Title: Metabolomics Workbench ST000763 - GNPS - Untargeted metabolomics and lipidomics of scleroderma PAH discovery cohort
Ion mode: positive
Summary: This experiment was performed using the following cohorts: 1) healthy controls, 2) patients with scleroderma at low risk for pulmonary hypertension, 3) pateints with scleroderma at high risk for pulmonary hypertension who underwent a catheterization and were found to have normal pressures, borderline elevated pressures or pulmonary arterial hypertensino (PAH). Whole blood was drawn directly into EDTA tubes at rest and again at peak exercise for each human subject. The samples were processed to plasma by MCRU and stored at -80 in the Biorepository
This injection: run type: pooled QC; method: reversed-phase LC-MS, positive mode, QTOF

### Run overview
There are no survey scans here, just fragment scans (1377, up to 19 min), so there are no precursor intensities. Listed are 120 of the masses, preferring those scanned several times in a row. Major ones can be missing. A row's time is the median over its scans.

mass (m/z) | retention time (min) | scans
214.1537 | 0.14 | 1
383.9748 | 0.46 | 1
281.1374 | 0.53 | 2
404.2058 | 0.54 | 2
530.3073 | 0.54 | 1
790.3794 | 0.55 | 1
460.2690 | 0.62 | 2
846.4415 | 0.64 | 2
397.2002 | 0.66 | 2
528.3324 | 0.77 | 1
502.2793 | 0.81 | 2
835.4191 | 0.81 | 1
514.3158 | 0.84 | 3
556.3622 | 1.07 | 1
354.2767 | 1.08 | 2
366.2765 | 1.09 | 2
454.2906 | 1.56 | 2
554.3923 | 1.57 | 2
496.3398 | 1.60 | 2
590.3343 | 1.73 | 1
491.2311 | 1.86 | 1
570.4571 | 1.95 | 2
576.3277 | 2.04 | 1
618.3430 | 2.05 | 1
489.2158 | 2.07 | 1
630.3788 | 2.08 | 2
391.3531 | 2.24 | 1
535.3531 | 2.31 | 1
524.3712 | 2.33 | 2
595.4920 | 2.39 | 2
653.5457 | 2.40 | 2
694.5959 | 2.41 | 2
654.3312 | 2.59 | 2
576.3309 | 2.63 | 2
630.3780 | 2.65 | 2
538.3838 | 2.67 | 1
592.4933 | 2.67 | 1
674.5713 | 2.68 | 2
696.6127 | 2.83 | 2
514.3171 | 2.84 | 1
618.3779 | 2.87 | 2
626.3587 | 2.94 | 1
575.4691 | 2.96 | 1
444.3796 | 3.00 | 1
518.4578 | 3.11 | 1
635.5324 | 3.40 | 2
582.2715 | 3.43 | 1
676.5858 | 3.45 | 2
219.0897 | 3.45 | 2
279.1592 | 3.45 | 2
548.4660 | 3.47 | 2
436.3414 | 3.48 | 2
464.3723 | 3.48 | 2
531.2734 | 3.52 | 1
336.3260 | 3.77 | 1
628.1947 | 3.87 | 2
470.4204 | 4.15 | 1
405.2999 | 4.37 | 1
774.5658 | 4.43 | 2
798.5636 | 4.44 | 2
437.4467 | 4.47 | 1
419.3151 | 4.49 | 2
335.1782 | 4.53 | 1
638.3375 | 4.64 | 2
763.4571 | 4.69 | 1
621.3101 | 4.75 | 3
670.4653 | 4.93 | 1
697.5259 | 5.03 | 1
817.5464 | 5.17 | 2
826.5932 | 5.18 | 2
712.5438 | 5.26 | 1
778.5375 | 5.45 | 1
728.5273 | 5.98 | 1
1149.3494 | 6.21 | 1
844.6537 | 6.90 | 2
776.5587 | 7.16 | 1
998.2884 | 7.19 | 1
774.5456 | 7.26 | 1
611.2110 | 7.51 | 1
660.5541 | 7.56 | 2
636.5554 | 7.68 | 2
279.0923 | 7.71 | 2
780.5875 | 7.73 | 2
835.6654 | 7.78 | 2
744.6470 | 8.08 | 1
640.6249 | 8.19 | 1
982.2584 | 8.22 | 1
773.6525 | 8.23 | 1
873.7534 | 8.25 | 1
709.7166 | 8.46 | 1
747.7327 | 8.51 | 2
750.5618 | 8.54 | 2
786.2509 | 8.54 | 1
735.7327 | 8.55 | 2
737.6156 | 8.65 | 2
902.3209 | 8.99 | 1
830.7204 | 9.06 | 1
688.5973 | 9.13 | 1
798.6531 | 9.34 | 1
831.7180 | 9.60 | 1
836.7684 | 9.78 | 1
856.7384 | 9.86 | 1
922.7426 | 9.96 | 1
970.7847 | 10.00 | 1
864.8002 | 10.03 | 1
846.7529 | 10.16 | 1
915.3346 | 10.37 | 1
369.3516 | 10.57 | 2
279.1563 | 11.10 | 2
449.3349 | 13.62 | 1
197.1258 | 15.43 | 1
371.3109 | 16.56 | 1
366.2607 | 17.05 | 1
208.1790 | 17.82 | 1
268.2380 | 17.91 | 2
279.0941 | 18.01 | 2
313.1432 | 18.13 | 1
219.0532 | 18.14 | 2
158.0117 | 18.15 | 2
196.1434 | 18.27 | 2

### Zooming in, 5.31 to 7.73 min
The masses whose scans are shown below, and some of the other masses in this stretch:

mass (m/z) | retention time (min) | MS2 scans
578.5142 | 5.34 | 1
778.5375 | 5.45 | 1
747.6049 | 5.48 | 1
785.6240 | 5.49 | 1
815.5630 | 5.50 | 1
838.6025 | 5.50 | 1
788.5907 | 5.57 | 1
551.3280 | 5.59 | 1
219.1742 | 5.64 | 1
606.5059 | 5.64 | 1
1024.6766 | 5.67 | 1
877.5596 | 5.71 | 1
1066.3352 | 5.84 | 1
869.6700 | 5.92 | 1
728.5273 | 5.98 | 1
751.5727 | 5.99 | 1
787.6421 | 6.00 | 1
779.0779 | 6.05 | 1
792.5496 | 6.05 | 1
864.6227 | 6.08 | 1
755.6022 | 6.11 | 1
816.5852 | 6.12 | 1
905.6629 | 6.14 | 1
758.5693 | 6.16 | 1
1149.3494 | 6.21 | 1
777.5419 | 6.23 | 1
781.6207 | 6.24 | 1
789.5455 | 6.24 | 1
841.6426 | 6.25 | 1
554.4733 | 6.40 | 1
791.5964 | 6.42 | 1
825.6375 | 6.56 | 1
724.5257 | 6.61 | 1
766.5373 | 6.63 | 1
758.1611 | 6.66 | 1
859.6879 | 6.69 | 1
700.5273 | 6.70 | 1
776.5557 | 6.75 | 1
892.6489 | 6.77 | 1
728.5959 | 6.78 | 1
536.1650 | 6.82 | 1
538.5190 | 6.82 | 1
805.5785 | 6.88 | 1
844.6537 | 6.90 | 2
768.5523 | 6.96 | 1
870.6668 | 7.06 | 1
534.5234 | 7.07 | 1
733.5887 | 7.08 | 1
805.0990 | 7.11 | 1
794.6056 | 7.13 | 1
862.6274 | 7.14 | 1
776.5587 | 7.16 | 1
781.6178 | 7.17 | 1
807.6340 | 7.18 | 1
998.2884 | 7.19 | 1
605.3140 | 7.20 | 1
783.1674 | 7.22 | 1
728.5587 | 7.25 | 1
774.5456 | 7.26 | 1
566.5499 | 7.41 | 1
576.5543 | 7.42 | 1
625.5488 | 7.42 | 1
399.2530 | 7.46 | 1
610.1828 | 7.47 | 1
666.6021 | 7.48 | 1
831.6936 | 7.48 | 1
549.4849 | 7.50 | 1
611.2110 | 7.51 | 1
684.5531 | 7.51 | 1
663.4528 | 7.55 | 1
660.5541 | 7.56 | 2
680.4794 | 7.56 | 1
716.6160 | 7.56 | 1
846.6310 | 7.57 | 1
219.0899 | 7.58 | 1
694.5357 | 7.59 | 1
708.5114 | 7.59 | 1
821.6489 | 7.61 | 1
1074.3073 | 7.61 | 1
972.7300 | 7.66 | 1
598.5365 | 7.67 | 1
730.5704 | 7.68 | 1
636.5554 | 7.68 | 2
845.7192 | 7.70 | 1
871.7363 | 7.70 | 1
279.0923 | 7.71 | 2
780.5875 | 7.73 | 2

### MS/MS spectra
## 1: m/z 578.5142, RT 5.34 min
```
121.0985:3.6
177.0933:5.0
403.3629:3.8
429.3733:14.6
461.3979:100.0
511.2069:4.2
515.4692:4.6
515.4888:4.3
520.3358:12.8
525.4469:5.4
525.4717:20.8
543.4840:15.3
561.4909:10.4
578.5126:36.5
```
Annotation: Best ion formula, uncertain: C36H68NO4+.
Fragment ions:
461.3979: C30H53O3+
561.4909: C36H65O4+ (loss of NH3)
578.5126: C36H68NO4+ (precursor)
Chance of each structure for C36H64O4 [M+NH4]+:
CCCCCCC1C=CC(CCCCCCCC(=O)O)C(C=CCCCCCCCC(=O)O)C1CCCCCC (23%)
CCCCCC=CCC1C(CCCCCC)C=CC(CCCCCCCC(=O)O)C1CCCCCCCC(=O)O (6%)
9-[(7Z,10Z,13Z)-hexadeca-7,10,13-trienoyl]oxyicosanoic acid, CCC=CCC=CCC=CCCCCCC(=O)OC(CCCCCCCCCCC)CCCCCCCC(=O)O (4%)
none of these (67%)

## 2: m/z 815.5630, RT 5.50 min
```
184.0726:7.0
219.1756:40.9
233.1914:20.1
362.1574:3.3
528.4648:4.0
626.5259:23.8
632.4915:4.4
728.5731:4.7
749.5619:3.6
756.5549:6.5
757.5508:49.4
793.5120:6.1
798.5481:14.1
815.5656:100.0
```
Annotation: Best ion formula, uncertain: C49H75N4O6+.
Fragment ions:
219.1756: C15H23O+
233.1914: C16H25O+
528.4648: C31H62NO5+
626.5259: C39H68N3O3+
728.5731: C47H74N3O3+ (loss of C2HNO3)
749.5619: C45H73N4O5+ (loss of C4H2O)
757.5508: C48H73N2O5+ (loss of CH2N2O)
815.5656: C49H75N4O6+ (precursor)

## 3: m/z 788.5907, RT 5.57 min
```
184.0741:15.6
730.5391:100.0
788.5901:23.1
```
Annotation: Best ion formula, uncertain: C42H83N3O8P+.
Fragment ions:
184.0741: C5H15NO4P+
730.5391: C40H77NO8P+ (loss of C2H6N2)
788.5901: C42H83N3O8P+ (precursor)
Chance of each structure for C42H82N3O8P [M+H]+:
CCCCCCCCCCCCCCCC(=O)OCC(COP(=O)([O-])OCC[N+](C)(C)C)OC(=O)CCCCCCCCCCCCC1(CCCC)N=N1 (14%)
CCCCCCCCCCCCCCCCCC(=O)OCC(COP(=O)([O-])OCC[N+](C)(C)C)OC(=O)CCCCCCCCCCC1(CCCC)N=N1 (5%)
CCCCCCCCCCCCCCCCCC(=O)OCC(COP(=O)([O-])OCC[N+](C)(C)C)OC(=O)CCCCC1(CCCCCCCCCC)N=N1 (3%)
none of these (78%)

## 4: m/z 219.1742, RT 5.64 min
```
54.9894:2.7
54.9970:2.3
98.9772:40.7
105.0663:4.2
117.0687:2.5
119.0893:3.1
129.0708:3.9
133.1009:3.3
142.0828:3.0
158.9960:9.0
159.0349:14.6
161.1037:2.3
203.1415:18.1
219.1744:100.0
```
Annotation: Best ion formula, uncertain: C15H23O+. The call may need more than this one scan.

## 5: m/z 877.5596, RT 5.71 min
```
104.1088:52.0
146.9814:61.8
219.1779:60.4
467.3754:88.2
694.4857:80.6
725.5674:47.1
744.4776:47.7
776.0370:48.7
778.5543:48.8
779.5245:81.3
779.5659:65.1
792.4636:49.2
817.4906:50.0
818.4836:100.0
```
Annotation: Best ion formula, uncertain: C50H80NNaO8P+. What was isolated is the M+1 isotope of that ion.

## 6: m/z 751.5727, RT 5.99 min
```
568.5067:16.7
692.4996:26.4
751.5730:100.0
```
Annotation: [M+Na]+ of SM 36:2;O2, C41H81N2O6P.
Fragment ions:
692.4996: C38H72NNaO6P+ (loss of C3H9N)
751.5730: C41H81N2NaO6P+ (precursor)

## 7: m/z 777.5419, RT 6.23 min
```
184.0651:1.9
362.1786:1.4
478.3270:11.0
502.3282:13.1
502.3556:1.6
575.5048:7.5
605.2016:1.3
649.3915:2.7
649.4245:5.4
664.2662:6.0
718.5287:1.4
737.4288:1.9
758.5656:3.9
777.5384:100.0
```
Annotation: A weak lead: PS 34:2, C40H74NO10P, [M+NH4]+. This scan alone may not settle the call.
Fragment ions:
502.3282: C26H49NO6P+
649.4245: C37H62O7P+
777.5384: C40H78N2O10P+ (precursor)

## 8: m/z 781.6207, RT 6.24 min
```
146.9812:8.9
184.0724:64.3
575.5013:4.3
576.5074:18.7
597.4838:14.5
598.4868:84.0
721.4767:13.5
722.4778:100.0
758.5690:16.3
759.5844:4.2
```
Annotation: The ion is C45H86N2O6P+.

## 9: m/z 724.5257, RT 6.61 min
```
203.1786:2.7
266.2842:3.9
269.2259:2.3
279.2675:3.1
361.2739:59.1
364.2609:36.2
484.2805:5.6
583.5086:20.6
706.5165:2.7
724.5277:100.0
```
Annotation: A weak lead: PE O-36:5, C41H74NO7P, [M+H]+.
Fragment ions:
203.1786: C15H23+
266.2842: C18H36N+
279.2675: C19H35O+
361.2739: C23H37O3+
364.2609: C18H39NO4P+
484.2805: C25H43NO6P+
583.5086: C39H67O3+
706.5165: C41H73NO6P+ (loss of H2O)
724.5277: C41H75NO7P+ (precursor)

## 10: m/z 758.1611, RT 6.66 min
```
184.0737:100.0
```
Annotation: No confident formula. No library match.

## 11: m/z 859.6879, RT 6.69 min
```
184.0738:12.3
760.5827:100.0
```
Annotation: C48H96N2O8P+; most likely C48H92NO8P as [M+NH4]+. No structure assigned.
Fragment ions:
184.0738: C5H15NO4P+
760.5827: C42H83NO8P+ (loss of C6H13N)

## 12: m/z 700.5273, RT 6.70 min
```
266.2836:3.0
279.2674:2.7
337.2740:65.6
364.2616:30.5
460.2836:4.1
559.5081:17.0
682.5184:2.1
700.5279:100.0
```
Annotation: A weak lead: PE O-34:3, C39H74NO7P, [M+H]+.
Fragment ions:
266.2836: C18H36N+
279.2674: C19H35O+
337.2740: C21H37O3+
364.2616: C18H39NO4P+
460.2836: C23H43NO6P+
559.5081: C37H67O3+
700.5279: C39H75NO7P+ (precursor)

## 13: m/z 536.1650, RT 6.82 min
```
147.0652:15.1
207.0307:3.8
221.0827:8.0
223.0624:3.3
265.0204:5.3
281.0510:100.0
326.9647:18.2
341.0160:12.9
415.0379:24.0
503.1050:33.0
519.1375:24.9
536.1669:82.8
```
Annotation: Likely siloxane background ion.

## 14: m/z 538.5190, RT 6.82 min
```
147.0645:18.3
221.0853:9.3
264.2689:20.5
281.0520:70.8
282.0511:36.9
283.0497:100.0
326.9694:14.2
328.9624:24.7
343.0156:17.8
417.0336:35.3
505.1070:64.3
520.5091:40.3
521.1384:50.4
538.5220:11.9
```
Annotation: The ion is C34H68NO3+. Much of the strong signal is not assigned to this ion.

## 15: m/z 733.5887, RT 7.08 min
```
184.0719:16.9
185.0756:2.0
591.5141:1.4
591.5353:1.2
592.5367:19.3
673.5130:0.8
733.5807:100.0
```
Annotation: Best ion formula, uncertain: C41H83NO7P+. What was isolated is the M+1 isotope of that ion.

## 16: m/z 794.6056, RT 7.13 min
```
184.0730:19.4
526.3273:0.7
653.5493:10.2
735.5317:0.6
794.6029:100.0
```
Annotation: C46H85NO7P+; most likely C46H84NO7P as [M+H]+. No structure assigned. Likely class: Glycerophospholipids.
Fragment ions:
184.0730: C5H15NO4P+
794.6029: C46H85NO7P+ (precursor)

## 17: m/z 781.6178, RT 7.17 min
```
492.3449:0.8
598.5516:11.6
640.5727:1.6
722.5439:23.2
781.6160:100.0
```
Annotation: C43H87N2NaO6P+; most likely C43H87N2O6P as [M+Na]+. No structure assigned. Likely class: Sphingolipids.
Fragment ions:
722.5439: C40H78NNaO6P+ (loss of C3H9N)
781.6160: C43H87N2NaO6P+ (precursor)

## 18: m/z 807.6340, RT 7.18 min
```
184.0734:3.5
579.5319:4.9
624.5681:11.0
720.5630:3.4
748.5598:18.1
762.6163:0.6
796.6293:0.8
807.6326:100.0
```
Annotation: Likely the lipid SM 40:2;O2 (C45H89N2O6P, [M+Na]+). This scan alone may not settle the call.
Fragment ions:
624.5681: C40H75NNaO2+
748.5598: C42H80NNaO6P+ (loss of C3H9N)
807.6326: C45H89N2NaO6P+ (precursor)

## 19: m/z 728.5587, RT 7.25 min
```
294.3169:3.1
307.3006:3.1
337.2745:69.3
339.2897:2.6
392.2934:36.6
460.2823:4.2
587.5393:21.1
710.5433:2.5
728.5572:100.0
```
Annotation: A weak lead: PE O-36:3, C41H78NO7P, [M+H]+.
Fragment ions:
294.3169: C20H40N+
307.3006: C21H39O+
337.2745: C21H37O3+
460.2823: C23H43NO6P+
587.5393: C39H71O3+
728.5572: C41H79NO7P+ (precursor)

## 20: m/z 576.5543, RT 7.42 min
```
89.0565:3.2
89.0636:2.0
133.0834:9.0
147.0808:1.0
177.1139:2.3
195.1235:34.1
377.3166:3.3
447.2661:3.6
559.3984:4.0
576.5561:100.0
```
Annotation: C34H74NO5+; most likely C34H70O5 as [M+NH4]+. No structure assigned. This scan alone may not settle the call.
Fragment ions:
195.1235: C8H19O5+
576.5561: C34H74NO5+ (precursor)
Chance of each structure for C34H70O5 [M+NH4]+:
CCCCCCCCCCCCCCCCCCCCCCCCCCOCCOCCOCCOCCO (in silico) (12%)
CCCCCCCCCCCCCOCCOCCOCCOCCOCCCCCCCCCCCCC (5%)
none of these (83%)

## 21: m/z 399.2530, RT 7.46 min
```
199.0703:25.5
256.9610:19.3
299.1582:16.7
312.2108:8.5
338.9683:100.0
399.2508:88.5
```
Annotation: Best ion formula, uncertain: C18H40O7P+. Much of the strong signal is not assigned to this ion.

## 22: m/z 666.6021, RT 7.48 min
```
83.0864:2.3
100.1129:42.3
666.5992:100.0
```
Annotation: By mass alone: 100.1129 C6H14N+, 83.0864 C6H11+. Tentative formulas, best first: C41H80NO5+ 0.70. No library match.

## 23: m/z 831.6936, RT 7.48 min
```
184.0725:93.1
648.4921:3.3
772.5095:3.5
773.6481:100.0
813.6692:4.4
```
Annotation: Best ion formula, uncertain: C47H96N2O7P+. This scan alone may not settle the call.

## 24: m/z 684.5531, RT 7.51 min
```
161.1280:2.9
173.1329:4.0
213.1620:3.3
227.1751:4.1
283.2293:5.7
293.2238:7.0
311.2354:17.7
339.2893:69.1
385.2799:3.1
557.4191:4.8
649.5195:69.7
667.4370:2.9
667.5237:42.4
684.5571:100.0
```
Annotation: Best ion formula, uncertain: C43H74NO5+.
Fragment ions:
173.1329: C13H17+
339.2893: C21H39O3+
557.4191: C35H57O5+
649.5195: C43H69O4+ (loss of H2O + NH3)
684.5571: C43H74NO5+ (precursor)

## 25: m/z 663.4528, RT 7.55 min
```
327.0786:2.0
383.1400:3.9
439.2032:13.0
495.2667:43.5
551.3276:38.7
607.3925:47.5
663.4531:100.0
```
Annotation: [M+H]+ of Tris(2,4-di-tert-butylphenyl)phosphate (C42H63O4P); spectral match. CC(C)(C)c1ccc(OP(=O)(Oc2ccc(C(C)(C)C)cc2C(C)(C)C)Oc2ccc(C(C)(C)C)cc2C(C)(C)C)c(C(C)(C)C)c1. Compound class: Organic acids and derivatives > Organic phosphoric acids and derivatives.
Fragment ions:
383.1400: C22H24O4P+
439.2032: C26H32O4P+
495.2667: C30H40O4P+
551.3276: C34H48O4P+
607.3925: C38H56O4P+ (loss of C4H8)
663.4531: C42H64O4P+ (precursor)

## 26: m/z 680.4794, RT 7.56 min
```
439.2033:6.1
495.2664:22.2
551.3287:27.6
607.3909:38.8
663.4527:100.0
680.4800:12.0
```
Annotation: Appears at about the same time as scan 25, and the two masses fit one molecule, C42H63O4P, as [M+H]+ there and [M+NH4]+ here. Likely Tris(2,4-di-tert-butylphenyl)phosphate, CC(C)(C)c1ccc(OP(=O)(Oc2ccc(C(C)(C)C)cc2C(C)(C)C)Oc2ccc(C(C)(C)C)cc2C(C)(C)C)c(C(C)(C)C)c1 (C42H63O4P, [M+NH4]+). Likely class: Organic phosphoric acids and derivatives.
Fragment ions:
439.2033: C26H32O4P+
495.2664: C30H40O4P+
551.3287: C34H48O4P+
607.3909: C38H56O4P+ (loss of C4H11N)
663.4527: C42H64O4P+ (loss of NH3)
680.4800: C42H67NO4P+ (precursor)
Chance of each structure for C42H63O4P [M+NH4]+:
Tris(2,4-di-tert-butylphenyl)phosphate, CC(C)(C)c1ccc(OP(=O)(Oc2ccc(C(C)(C)C)cc2C(C)(C)C)Oc2ccc(C(C)(C)C)cc2C(C)(C)C)c(C(C)(C)C)c1 (73%)
tris(3,5-ditert-butylphenyl) phosphate, CC(C)(C)c1cc(OP(=O)(Oc2cc(C(C)(C)C)cc(C(C)(C)C)c2)Oc2cc(C(C)(C)C)cc(C(C)(C)C)c2)cc(C(C)(C)C)c1 (4%)
none of these (23%)

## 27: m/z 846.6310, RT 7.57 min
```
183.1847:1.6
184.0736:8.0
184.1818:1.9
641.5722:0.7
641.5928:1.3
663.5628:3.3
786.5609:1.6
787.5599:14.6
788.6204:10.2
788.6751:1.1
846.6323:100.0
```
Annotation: C48H90NNaO7P+; most likely C48H90NO7P as [M+Na]+. No structure assigned. Likely class: Glycerophospholipids.
Fragment ions:
787.5599: C45H81NaO7P+ (loss of C3H9N)
846.6323: C48H90NNaO7P+ (precursor)

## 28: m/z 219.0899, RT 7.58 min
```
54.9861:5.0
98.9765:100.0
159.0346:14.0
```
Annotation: Likely metal adduct ion.

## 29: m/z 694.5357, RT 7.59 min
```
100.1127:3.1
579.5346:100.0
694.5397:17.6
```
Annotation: The ion is C37H77NO8P+. This scan alone may not settle the call.

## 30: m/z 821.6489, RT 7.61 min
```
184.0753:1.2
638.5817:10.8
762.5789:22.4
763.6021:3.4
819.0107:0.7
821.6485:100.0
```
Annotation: Likely the lipid SM 41:2;O2 (C46H91N2O6P, [M+Na]+).
Fragment ions:
184.0753: C12H10NO+
762.5789: C43H82NNaO6P+ (loss of C3H9N)
763.6021: C44H85NaO6P+ (loss of C2H6N2)
821.6485: C46H91N2NaO6P+ (precursor)

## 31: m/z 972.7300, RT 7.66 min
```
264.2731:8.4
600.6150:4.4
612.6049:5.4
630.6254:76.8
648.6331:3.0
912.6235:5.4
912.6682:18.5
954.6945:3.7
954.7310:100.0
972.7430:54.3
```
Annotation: C54H102NO13+; most likely C54H101NO13 as [M+H]+. No structure assigned. This scan alone may not settle the call.
Fragment ions:
954.7310: C54H100NO12+ (loss of H2O)
972.7430: C54H102NO13+ (precursor)

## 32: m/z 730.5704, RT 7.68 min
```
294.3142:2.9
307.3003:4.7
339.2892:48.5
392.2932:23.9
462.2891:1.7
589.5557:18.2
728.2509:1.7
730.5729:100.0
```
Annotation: A weak lead: PE O-36:2, C41H80NO7P, [M+H]+.
Fragment ions:
307.3003: C21H39O+
339.2892: C21H39O3+
589.5557: C39H73O3+
730.5729: C41H81NO7P+ (precursor)

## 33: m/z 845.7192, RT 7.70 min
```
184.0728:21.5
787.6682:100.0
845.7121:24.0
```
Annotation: Best ion formula, uncertain: C48H97N2O9+. This ion alone may not settle the call.
Fragment ions:
787.6682: C46H91O9+ (loss of C2H6N2)
845.7121: C48H97N2O9+ (precursor)

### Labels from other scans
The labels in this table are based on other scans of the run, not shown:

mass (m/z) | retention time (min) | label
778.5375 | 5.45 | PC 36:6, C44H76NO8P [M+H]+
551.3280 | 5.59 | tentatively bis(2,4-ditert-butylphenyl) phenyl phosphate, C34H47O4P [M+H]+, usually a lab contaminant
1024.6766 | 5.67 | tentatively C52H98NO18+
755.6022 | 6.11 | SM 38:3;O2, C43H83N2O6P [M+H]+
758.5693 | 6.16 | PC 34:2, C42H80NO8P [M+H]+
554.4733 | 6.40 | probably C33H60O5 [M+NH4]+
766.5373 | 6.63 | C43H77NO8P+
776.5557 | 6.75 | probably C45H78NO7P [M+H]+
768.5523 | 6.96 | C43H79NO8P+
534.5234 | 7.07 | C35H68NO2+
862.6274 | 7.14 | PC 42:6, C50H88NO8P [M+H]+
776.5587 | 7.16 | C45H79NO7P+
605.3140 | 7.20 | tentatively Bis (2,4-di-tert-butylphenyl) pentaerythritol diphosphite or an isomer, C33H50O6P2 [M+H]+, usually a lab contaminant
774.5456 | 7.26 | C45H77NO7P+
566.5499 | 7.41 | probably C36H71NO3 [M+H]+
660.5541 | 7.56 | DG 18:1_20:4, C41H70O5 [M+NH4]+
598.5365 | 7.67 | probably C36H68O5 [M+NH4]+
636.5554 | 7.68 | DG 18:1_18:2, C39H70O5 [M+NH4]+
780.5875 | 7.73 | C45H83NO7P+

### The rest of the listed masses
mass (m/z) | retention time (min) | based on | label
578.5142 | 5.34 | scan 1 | tentatively C36H68NO4+
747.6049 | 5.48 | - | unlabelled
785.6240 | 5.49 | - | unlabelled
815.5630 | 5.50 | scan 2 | tentatively C49H75N4O6+
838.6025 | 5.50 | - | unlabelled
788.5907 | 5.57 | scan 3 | tentatively C42H83N3O8P+
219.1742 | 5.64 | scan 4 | tentatively C15H23O+
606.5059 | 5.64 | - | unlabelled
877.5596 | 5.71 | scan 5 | perhaps an isotope peak of C50H80NNaO8P+
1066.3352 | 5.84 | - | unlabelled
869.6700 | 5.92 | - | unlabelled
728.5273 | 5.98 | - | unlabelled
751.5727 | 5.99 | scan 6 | SM 36:2;O2, C41H81N2O6P [M+Na]+
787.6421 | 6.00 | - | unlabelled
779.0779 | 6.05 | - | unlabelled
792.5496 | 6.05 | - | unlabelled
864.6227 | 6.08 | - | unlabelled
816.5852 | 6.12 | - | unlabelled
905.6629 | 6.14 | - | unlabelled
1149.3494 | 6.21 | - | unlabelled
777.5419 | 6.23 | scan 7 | tentatively PS 34:2, C40H74NO10P [M+NH4]+
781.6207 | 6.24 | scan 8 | probably C45H86N2O6P+
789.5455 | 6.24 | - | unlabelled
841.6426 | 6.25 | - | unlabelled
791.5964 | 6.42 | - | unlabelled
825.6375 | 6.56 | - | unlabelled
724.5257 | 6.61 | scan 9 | tentatively PE O-36:5, C41H74NO7P [M+H]+
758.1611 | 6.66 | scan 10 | unlabelled
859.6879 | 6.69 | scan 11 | probably C48H92NO8P [M+NH4]+
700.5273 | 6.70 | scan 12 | tentatively PE O-34:3, C39H74NO7P [M+H]+
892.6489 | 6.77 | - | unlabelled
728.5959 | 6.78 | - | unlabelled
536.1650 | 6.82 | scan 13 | probably a siloxane background ion
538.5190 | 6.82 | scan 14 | probably C34H68NO3+ (the spectrum may be mixed)
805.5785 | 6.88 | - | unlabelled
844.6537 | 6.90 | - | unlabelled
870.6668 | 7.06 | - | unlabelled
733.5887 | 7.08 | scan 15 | perhaps an isotope peak of C41H83NO7P+
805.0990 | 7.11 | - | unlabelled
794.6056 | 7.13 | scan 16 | probably C46H84NO7P [M+H]+
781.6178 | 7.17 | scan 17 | probably C43H87N2O6P [M+Na]+
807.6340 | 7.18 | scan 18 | likely SM 40:2;O2, C45H89N2O6P [M+Na]+
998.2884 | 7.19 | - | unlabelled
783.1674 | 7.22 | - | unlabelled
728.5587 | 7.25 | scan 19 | tentatively PE O-36:3, C41H78NO7P [M+H]+
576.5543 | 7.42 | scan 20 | probably C34H70O5 [M+NH4]+
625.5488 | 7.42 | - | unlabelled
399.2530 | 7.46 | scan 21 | tentatively C18H40O7P+ (the spectrum may be mixed)
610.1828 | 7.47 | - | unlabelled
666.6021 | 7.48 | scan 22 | unlabelled
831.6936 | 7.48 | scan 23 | tentatively C47H96N2O7P+
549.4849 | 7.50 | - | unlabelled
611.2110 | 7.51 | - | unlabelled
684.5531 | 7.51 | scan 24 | tentatively C43H74NO5+
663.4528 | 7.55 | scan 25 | putatively Tris(2,4-di-tert-butylphenyl)phosphate, C42H63O4P [M+H]+, usually a lab contaminant
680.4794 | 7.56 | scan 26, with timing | probably [M+NH4]+ of the molecule that gives 663.4528 (putatively Tris(2,4-di-tert-butylphenyl)phosphate), usually a lab contaminant
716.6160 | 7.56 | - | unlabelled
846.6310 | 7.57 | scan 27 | probably C48H90NO7P [M+Na]+
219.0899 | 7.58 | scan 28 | probably a metal adduct ion
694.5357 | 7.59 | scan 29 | probably C37H77NO8P+
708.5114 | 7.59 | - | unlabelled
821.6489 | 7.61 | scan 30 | likely SM 41:2;O2, C46H91N2O6P [M+Na]+
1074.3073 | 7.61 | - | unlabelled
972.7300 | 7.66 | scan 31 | probably C54H101NO13 [M+H]+
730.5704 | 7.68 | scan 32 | tentatively PE O-36:2, C41H80NO7P [M+H]+
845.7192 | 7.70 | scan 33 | tentatively C48H97N2O9+
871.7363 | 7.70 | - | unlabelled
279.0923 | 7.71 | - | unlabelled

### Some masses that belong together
- At 7.55 min, 2 masses probably come from one molecule, putatively Tris(2,4-di-tert-butylphenyl)phosphate (C42H63O4P), usually a lab contaminant: 663.4528 [M+H]+ and 680.4794 [M+NH4]+.